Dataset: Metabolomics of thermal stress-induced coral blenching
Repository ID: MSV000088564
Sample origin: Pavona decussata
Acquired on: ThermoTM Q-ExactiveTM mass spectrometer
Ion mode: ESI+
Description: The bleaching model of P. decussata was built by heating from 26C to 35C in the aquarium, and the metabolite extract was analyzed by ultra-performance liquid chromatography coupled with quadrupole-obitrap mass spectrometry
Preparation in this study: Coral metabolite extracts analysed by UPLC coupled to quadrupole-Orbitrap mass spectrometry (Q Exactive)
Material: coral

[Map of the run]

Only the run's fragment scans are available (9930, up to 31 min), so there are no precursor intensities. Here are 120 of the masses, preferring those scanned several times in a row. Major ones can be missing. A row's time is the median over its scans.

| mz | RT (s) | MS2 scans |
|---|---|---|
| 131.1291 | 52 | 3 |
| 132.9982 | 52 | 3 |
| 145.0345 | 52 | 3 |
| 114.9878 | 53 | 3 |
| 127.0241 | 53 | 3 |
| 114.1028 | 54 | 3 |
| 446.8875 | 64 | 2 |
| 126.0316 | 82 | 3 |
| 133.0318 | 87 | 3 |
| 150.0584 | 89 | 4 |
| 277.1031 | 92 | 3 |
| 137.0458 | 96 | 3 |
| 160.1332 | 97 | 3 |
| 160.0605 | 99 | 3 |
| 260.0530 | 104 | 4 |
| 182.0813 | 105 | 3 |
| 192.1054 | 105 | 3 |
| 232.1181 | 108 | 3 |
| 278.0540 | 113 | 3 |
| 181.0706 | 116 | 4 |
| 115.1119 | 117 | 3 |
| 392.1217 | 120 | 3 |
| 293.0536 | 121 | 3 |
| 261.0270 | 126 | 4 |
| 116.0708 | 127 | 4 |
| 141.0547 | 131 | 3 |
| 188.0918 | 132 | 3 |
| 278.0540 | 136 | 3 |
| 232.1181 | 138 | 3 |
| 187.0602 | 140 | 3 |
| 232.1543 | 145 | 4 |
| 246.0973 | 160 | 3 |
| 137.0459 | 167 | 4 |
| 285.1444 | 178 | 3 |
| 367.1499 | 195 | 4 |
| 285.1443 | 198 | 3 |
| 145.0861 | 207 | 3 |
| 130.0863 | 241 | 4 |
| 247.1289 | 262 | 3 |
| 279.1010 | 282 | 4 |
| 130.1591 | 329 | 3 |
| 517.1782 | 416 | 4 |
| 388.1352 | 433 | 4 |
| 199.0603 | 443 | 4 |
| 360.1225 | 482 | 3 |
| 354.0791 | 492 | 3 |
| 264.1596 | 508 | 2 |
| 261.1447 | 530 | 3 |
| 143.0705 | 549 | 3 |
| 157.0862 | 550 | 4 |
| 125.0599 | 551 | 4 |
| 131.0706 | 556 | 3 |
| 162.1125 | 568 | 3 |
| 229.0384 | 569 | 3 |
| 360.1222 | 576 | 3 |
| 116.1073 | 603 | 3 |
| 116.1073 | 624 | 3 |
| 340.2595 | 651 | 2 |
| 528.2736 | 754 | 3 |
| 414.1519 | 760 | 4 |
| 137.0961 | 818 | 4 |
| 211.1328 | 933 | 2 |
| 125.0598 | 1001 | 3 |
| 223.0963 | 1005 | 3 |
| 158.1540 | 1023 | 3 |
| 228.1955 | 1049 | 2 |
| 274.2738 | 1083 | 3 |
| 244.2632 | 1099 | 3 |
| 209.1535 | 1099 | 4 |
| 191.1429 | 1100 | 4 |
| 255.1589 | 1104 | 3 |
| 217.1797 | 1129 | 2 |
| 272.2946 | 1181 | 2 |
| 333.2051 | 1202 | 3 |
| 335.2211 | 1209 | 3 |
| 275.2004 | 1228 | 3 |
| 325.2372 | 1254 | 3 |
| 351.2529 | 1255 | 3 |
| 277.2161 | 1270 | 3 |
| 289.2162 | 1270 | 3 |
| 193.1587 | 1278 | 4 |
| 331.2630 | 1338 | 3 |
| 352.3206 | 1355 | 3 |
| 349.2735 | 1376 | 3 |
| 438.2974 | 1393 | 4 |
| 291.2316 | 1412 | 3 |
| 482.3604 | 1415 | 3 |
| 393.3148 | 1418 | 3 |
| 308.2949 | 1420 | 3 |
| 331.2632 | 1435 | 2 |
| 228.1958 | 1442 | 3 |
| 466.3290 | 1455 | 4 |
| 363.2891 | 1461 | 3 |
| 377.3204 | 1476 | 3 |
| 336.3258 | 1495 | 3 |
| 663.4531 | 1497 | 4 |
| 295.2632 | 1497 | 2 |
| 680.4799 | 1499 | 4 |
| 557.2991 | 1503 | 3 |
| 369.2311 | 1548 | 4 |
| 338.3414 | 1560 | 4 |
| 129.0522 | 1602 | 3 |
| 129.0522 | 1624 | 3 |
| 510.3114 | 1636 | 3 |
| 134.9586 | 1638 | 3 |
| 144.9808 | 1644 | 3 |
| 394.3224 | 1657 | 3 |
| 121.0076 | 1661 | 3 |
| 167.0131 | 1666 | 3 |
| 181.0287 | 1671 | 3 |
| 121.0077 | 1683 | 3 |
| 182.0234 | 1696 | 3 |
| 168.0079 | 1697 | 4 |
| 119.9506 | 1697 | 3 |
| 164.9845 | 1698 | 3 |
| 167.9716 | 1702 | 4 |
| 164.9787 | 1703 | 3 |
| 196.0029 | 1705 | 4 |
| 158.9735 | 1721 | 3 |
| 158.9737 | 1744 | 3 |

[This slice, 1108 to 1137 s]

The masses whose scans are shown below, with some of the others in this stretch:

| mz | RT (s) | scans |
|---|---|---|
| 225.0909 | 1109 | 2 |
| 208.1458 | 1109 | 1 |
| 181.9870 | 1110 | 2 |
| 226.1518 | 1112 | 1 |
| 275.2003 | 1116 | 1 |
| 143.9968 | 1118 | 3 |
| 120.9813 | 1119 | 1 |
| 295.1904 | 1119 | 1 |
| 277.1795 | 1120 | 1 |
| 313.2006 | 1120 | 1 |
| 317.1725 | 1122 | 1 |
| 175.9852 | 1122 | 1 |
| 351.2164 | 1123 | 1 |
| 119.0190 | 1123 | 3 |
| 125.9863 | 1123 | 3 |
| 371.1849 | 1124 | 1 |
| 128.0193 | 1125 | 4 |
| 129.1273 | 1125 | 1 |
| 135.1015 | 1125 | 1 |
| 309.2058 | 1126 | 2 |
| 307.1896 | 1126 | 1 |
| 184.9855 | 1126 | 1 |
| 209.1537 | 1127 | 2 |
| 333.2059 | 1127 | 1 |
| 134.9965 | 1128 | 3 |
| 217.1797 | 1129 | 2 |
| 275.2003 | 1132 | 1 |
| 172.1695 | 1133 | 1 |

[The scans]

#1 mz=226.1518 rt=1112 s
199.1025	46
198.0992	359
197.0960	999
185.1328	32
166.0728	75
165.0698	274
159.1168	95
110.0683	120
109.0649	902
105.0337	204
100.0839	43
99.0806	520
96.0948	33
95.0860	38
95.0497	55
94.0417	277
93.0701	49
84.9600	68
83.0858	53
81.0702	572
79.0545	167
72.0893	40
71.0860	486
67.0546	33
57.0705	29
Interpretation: Fragments with one fitting formula: 99.0806 C6H11O+, 83.0858 C6H11+, 71.0860 C5H11+.

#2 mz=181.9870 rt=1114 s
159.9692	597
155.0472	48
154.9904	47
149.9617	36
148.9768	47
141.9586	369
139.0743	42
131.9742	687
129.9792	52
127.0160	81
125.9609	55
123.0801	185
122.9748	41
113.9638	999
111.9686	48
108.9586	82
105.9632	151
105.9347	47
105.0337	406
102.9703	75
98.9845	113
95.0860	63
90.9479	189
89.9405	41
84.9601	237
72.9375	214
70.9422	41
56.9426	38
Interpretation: Likely inorganic or metal-containing ion. Confidence 0.80.

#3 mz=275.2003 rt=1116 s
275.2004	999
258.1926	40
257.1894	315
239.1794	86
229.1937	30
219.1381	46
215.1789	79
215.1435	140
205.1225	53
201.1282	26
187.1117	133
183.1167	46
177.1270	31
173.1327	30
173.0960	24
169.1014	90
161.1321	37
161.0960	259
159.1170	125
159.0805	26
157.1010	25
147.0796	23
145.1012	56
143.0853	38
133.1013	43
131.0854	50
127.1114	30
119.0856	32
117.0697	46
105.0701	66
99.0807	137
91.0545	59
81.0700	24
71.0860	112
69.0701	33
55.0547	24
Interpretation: Ion formula C18H27O2+; adduct and structure open. Confidence 1.00.
Fragment ions:
  m/z 55.0547 C4H7+
  m/z 69.0701 C5H9+
  m/z 71.0860 C5H11+
  m/z 81.0700 C6H9+ loss of C12H18O2
  m/z 91.0545 C7H7+ loss of C11H20O2
  m/z 99.0807 C6H11O+ loss of C12H16O
  m/z 105.0701 C8H9+ loss of C10H18O2
  m/z 117.0697 C9H9+ loss of C9H18O2
  m/z 119.0856 C9H11+ loss of C9H16O2
  m/z 127.1114 C8H15O+ loss of C10H12O
  m/z 131.0854 C10H11+ loss of C8H16O2
  m/z 133.1013 C10H13+ loss of C8H14O2
  m/z 143.0853 C11H11+ loss of C7H16O2
  m/z 145.1012 C11H13+ loss of C7H14O2
  m/z 157.1010 C12H13+ loss of C6H14O2
  m/z 159.0805 C11H11O+ loss of C7H16O
  m/z 159.1170 C12H15+ loss of C6H12O2
  m/z 161.0960 C11H13O+ loss of C7H14O
  m/z 161.1321 C12H17+ loss of C6H10O2
  m/z 173.0960 C12H13O+ loss of C6H14O
  m/z 173.1327 C13H17+ loss of C5H10O2
  m/z 177.1270 C12H17O+ loss of C6H10O
  m/z 187.1117 C13H15O+ loss of C5H12O
  m/z 201.1282 C14H17O+ loss of C4H10O
  m/z 205.1225 C13H17O2+ loss of C5H10
  m/z 215.1435 C15H19O+ loss of C3H8O
  m/z 215.1789 C16H23+ loss of C2H4O2
  m/z 219.1381 C14H19O2+ loss of C4H8
  m/z 239.1794 C18H23+ loss of 2 H2O
  m/z 275.2004 C18H27O2+ precursor

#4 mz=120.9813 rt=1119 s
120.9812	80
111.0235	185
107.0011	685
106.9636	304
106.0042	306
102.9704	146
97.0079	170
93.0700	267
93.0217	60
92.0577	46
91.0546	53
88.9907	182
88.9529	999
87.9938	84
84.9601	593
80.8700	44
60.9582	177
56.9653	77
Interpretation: Precursor loses H2O to 102.9704, 2 H2O to 84.9601.

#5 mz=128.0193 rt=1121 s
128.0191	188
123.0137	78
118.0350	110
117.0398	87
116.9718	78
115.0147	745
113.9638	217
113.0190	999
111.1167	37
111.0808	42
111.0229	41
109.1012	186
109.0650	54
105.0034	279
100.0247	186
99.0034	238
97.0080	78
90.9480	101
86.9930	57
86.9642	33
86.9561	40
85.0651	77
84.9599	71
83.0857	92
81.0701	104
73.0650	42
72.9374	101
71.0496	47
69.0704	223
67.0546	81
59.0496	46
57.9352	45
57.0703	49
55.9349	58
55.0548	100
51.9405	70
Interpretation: Precursor loses CO to 100.0247.

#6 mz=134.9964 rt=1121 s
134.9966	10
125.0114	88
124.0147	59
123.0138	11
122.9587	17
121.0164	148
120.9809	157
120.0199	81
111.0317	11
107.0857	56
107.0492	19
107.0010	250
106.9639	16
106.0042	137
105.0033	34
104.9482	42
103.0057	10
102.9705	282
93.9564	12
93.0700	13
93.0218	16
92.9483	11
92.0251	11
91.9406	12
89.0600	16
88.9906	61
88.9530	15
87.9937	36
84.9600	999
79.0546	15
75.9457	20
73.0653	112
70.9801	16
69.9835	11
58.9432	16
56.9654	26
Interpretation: Likely metal adduct ion. Confidence 0.83.

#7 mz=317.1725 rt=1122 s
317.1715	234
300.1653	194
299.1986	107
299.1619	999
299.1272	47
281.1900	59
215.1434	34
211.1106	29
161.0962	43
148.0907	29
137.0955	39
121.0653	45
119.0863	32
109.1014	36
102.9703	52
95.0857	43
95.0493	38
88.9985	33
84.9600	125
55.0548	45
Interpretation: C17H26NaO4+; most likely C17H26O4 as [M+Na]+. No structure assigned. Confidence 0.71.
Candidates for C17H26O4 [M+Na]+, with the chance of each:
  2-decyl-4,6-dihydroxybenzoic acid, CCCCCCCCCCc1cc(O)cc(O)c1C(=O)O 0.06
  2-hydroxy-6-(10-hydroxydecyl)benzoic acid, O=C(O)c1c(O)cccc1CCCCCCCCCCO 0.04
  not listed 0.90
Fragment ions:
  m/z 55.0548 C4H7+
  m/z 95.0857 C7H11+
  m/z 121.0653 C8H9O+ loss of C9H17NaO3
  m/z 161.0962 C11H13O+ loss of C6H13NaO3
  m/z 299.1619 C17H24NaO3+ loss of H2O
  m/z 317.1715 C17H26NaO4+ precursor

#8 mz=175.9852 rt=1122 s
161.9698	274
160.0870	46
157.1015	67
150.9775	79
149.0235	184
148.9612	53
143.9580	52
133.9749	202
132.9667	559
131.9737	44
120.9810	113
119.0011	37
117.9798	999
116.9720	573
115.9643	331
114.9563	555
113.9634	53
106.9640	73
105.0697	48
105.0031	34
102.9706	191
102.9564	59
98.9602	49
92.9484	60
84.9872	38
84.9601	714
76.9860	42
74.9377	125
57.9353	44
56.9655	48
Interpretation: Likely inorganic or metal-containing ion. Confidence 0.80.

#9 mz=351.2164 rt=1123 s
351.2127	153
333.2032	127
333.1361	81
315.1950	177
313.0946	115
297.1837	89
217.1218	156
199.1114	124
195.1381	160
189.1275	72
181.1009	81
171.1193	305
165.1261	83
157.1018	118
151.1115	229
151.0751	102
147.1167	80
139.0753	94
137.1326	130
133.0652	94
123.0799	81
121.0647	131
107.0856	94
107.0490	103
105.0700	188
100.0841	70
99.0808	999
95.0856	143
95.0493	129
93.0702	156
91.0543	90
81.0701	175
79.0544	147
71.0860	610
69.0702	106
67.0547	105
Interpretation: C20H31O5+; most likely C20H30O5 as [M+H]+. No structure assigned. Confidence 0.82.
Candidates for C20H30O5 [M+H]+, with the chance of each:
  15-dehydro-prostaglandin I2, CCCCCC(=O)C=CC1C(O)CC2OC(=CCCCC(=O)O)CC21 0.45
  1-(5-oxooxolan-2-yl)hexadec-8-ene-4,7,11-trione, CCCCCC(=O)CC=CC(=O)CCC(=O)CCCC1CCC(=O)O1 0.23
  CCCCCC(=O)C=CC1C2CC(OO2)C1CC=CCCCC(=O)O 0.05
  not listed 0.27
Fragment ions:
  m/z 67.0547 C5H7+
  m/z 69.0702 C5H9+
  m/z 71.0860 C5H11+
  m/z 79.0544 C6H7+
  m/z 81.0701 C6H9+
  m/z 91.0543 C7H7+
  m/z 93.0702 C7H9+
  m/z 95.0493 C6H7O+
  m/z 95.0856 C7H11+
  m/z 99.0808 C6H11O+
  m/z 105.0700 C8H9+
  m/z 107.0490 C7H7O+
  m/z 107.0856 C8H11+
  m/z 121.0647 C8H9O+
  m/z 123.0799 C8H11O+
  m/z 133.0652 C9H9O+
  m/z 137.1326 C10H17+
  m/z 139.0753 C8H11O2+
  m/z 147.1167 C11H15+
  m/z 151.0751 C9H11O2+
  m/z 151.1115 C10H15O+
  m/z 157.1018 C12H13+ loss of C8H18O5
  m/z 181.1009 C14H13+
  m/z 189.1275 C13H17O+ loss of C7H14O4
  m/z 195.1381 C12H19O2+ loss of C8H12O3
  m/z 217.1218 C14H17O2+ loss of C6H14O3
  m/z 315.1950 C20H27O3+ loss of 2 H2O

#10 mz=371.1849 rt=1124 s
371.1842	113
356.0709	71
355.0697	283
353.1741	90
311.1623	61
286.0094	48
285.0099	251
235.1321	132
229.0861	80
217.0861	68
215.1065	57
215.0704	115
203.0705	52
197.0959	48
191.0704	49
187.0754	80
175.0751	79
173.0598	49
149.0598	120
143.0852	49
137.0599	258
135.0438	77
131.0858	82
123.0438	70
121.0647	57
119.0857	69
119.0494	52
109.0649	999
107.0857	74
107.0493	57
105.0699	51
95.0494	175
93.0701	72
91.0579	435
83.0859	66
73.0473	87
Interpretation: C22H27O5+; most likely C22H26O5 as [M+H]+. No structure assigned. Confidence 0.76.
Fragment ions:
  m/z 83.0859 C6H11+
  m/z 93.0701 C7H9+
  m/z 95.0494 C6H7O+
  m/z 105.0699 C8H9+
  m/z 107.0493 C7H7O+
  m/z 107.0857 C8H11+
  m/z 109.0649 C7H9O+
  m/z 119.0494 C8H7O+
  m/z 119.0857 C9H11+
  m/z 121.0647 C8H9O+
  m/z 123.0438 C7H7O2+
  m/z 131.0858 C10H11+
  m/z 135.0438 C8H7O2+
  m/z 137.0599 C8H9O2+
  m/z 143.0852 C11H11+
  m/z 149.0598 C9H9O2+
  m/z 173.0598 C11H9O2+ loss of C11H18O3
  m/z 175.0751 C11H11O2+ loss of C11H16O3
  m/z 187.0754 C12H11O2+ loss of C10H16O3
  m/z 191.0704 C11H11O3+ loss of C11H16O2
  m/z 197.0959 C14H13O+ loss of C8H14O4
  m/z 203.0705 C12H11O3+ loss of C10H16O2
  m/z 215.0704 C13H11O3+ loss of C9H16O2
  m/z 215.1065 C14H15O2+ loss of C8H12O3
  m/z 217.0861 C13H13O3+ loss of C9H14O2
  m/z 229.0861 C14H13O3+ loss of C8H14O2
  m/z 353.1741 C22H25O4+ loss of H2O
  m/z 371.1842 C22H27O5+ precursor

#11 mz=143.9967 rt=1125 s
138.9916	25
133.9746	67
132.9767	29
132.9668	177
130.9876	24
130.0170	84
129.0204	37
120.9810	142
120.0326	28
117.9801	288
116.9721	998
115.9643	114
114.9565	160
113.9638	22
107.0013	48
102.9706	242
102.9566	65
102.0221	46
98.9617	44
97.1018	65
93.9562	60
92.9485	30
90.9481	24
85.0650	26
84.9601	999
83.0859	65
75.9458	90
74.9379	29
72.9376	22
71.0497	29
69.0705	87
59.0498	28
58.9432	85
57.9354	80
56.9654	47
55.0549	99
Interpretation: Likely inorganic or metal-containing ion. Confidence 0.80.

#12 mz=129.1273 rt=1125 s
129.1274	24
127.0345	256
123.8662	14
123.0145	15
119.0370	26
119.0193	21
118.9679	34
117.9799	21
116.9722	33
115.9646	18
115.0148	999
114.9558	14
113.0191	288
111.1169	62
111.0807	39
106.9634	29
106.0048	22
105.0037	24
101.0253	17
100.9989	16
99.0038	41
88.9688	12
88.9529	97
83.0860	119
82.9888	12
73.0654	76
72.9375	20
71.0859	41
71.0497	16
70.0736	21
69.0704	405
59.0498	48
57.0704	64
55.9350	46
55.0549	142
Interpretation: C8H17O+; most likely C8H16O as [M+H]+. No structure assigned. Some main peaks are unassigned, so the spectrum may be mixed.

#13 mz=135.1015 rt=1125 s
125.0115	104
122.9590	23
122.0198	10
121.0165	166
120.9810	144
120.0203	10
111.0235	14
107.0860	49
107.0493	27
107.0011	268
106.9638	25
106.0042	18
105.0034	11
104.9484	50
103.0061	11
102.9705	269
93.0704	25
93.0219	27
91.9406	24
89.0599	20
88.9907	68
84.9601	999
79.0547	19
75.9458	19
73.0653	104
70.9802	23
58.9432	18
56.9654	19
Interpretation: Ion formula C6H15O3+; adduct and structure open. Some main peaks are unassigned, so the spectrum may be mixed.

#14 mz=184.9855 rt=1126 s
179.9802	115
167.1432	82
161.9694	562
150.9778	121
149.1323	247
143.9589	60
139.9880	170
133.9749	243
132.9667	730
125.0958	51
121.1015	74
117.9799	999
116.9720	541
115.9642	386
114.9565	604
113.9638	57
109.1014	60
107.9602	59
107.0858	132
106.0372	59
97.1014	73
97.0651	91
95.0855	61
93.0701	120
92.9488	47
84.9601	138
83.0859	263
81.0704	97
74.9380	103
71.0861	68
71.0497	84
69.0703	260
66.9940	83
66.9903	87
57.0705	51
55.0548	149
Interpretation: Likely inorganic or metal-containing ion. Confidence 0.80.

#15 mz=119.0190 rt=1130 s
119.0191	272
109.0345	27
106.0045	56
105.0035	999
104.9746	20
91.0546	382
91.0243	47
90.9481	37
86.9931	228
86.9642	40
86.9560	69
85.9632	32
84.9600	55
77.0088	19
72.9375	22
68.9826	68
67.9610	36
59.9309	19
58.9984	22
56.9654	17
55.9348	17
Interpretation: Probably not a sample metabolite as such: magnesium adduct ion, MgC2H7O4+. Confidence 0.97.

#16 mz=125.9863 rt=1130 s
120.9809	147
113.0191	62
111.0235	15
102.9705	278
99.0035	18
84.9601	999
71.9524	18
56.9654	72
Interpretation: Probably not a sample metabolite as such: calcium adduct ion, CaC3H4NO2+. Confidence 0.65.

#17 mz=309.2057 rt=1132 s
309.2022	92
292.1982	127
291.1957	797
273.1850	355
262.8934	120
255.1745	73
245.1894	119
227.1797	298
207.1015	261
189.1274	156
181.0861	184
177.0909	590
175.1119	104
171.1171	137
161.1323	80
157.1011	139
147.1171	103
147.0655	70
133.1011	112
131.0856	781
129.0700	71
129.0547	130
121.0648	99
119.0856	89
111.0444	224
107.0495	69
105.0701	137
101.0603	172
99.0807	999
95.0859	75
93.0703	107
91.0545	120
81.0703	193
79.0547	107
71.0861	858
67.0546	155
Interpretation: Ion formula C18H29O4+; adduct and structure open. Confidence 0.98.
Fragment ions:
  m/z 67.0546 C5H7+
  m/z 71.0861 C5H11+
  m/z 79.0547 C6H7+
  m/z 81.0703 C6H9+
  m/z 91.0545 C7H7+
  m/z 93.0703 C7H9+
  m/z 95.0859 C7H11+
  m/z 99.0807 C6H11O+
  m/z 101.0603 C5H9O2+
  m/z 105.0701 C8H9+
  m/z 107.0495 C7H7O+
  m/z 111.0444 C6H7O2+ loss of C12H22O2
  m/z 119.0856 C9H11+ loss of C9H18O4
  m/z 121.0648 C8H9O+ loss of C10H20O3
  m/z 129.0547 C6H9O3+ loss of C12H20O
  m/z 129.0700 C10H9+
  m/z 131.0856 C10H11+ loss of C8H18O4
  m/z 133.1011 C10H13+ loss of C8H16O4
  m/z 147.0655 C6H11O4+ loss of C12H18
  m/z 147.1171 C11H15+ loss of C7H14O4
  m/z 157.1011 C12H13+
  m/z 161.1323 C12H17+ loss of C6H12O4
  m/z 175.1119 C12H15O+ loss of C6H14O3
  m/z 177.0909 C11H13O2+ loss of C7H16O2
  m/z 181.0861 C10H13O3+ loss of C8H16O
  m/z 189.1274 C13H17O+ loss of C5H12O3
  m/z 207.1015 C12H15O3+ loss of C6H14O
  m/z 227.1797 C17H23+
  m/z 255.1745 C18H23O+ loss of 3 H2O
  m/z 273.1850 C18H25O2+ loss of 2 H2O
  m/z 291.1957 C18H27O3+ loss of H2O

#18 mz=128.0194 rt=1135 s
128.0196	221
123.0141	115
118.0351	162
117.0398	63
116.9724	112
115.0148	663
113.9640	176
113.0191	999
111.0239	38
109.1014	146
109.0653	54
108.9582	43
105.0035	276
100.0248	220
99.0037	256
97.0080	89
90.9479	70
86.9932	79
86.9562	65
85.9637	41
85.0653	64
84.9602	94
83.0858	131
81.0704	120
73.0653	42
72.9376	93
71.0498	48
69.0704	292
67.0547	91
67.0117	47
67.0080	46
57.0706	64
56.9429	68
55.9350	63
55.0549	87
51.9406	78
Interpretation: Precursor loses CO to 100.0248.

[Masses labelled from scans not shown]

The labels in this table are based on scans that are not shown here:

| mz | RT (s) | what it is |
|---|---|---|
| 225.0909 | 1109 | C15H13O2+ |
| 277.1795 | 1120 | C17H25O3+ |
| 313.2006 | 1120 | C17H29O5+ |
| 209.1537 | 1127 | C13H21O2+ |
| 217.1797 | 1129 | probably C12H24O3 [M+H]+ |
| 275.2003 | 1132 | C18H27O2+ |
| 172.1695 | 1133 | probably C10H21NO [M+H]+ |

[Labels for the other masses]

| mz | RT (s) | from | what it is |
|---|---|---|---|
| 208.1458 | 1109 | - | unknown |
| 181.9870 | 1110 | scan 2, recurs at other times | probably an inorganic or metal-containing ion (perhaps background, or a peak's tail) |
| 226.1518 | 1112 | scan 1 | unknown |
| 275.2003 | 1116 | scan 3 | C18H27O2+ |
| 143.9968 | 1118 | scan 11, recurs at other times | probably an inorganic or metal-containing ion (perhaps background, or a peak's tail) |
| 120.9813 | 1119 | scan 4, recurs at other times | unknown (perhaps background, or a peak's tail) |
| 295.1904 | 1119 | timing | probably [M+H]+ of the molecule that gives 317.1725 (C17H26O4) |
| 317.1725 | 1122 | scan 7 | probably C17H26O4 [M+Na]+ |
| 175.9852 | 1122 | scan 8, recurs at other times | probably an inorganic or metal-containing ion (perhaps background, or a peak's tail) |
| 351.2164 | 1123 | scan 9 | probably C20H30O5 [M+H]+ |
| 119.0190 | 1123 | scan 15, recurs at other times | probably a magnesium adduct ion (perhaps background, or a peak's tail) |
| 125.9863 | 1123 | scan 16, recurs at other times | probably a calcium adduct ion (perhaps background, or a peak's tail) |
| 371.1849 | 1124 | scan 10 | probably C22H26O5 [M+H]+ |
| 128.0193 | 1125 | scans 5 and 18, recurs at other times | unknown (perhaps background, or a peak's tail) |
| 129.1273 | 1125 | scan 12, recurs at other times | probably C8H16O [M+H]+ (the spectrum may be mixed) (perhaps background, or a peak's tail) |
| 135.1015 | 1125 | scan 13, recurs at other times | probably C6H15O3+ (the spectrum may be mixed) (perhaps background, or a peak's tail) |
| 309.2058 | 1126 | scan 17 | C18H29O4+ |
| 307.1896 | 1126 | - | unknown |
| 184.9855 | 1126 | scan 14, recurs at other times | probably an inorganic or metal-containing ion (perhaps background, or a peak's tail) |
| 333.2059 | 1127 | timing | probably [M+H-H2O]+ of the molecule that gives 351.2164 (C20H30O5) |
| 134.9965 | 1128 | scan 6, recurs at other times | probably a metal adduct ion (perhaps background, or a peak's tail) |

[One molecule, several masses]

- At 1122 s, 2 masses probably come from one molecule, C17H26O4: 317.1725 [M+Na]+ and 295.1904 [M+H]+.
- At 1123 s, 2 masses probably come from one molecule, C20H30O5: 351.2164 [M+H]+ and 333.2059 [M+H-H2O]+.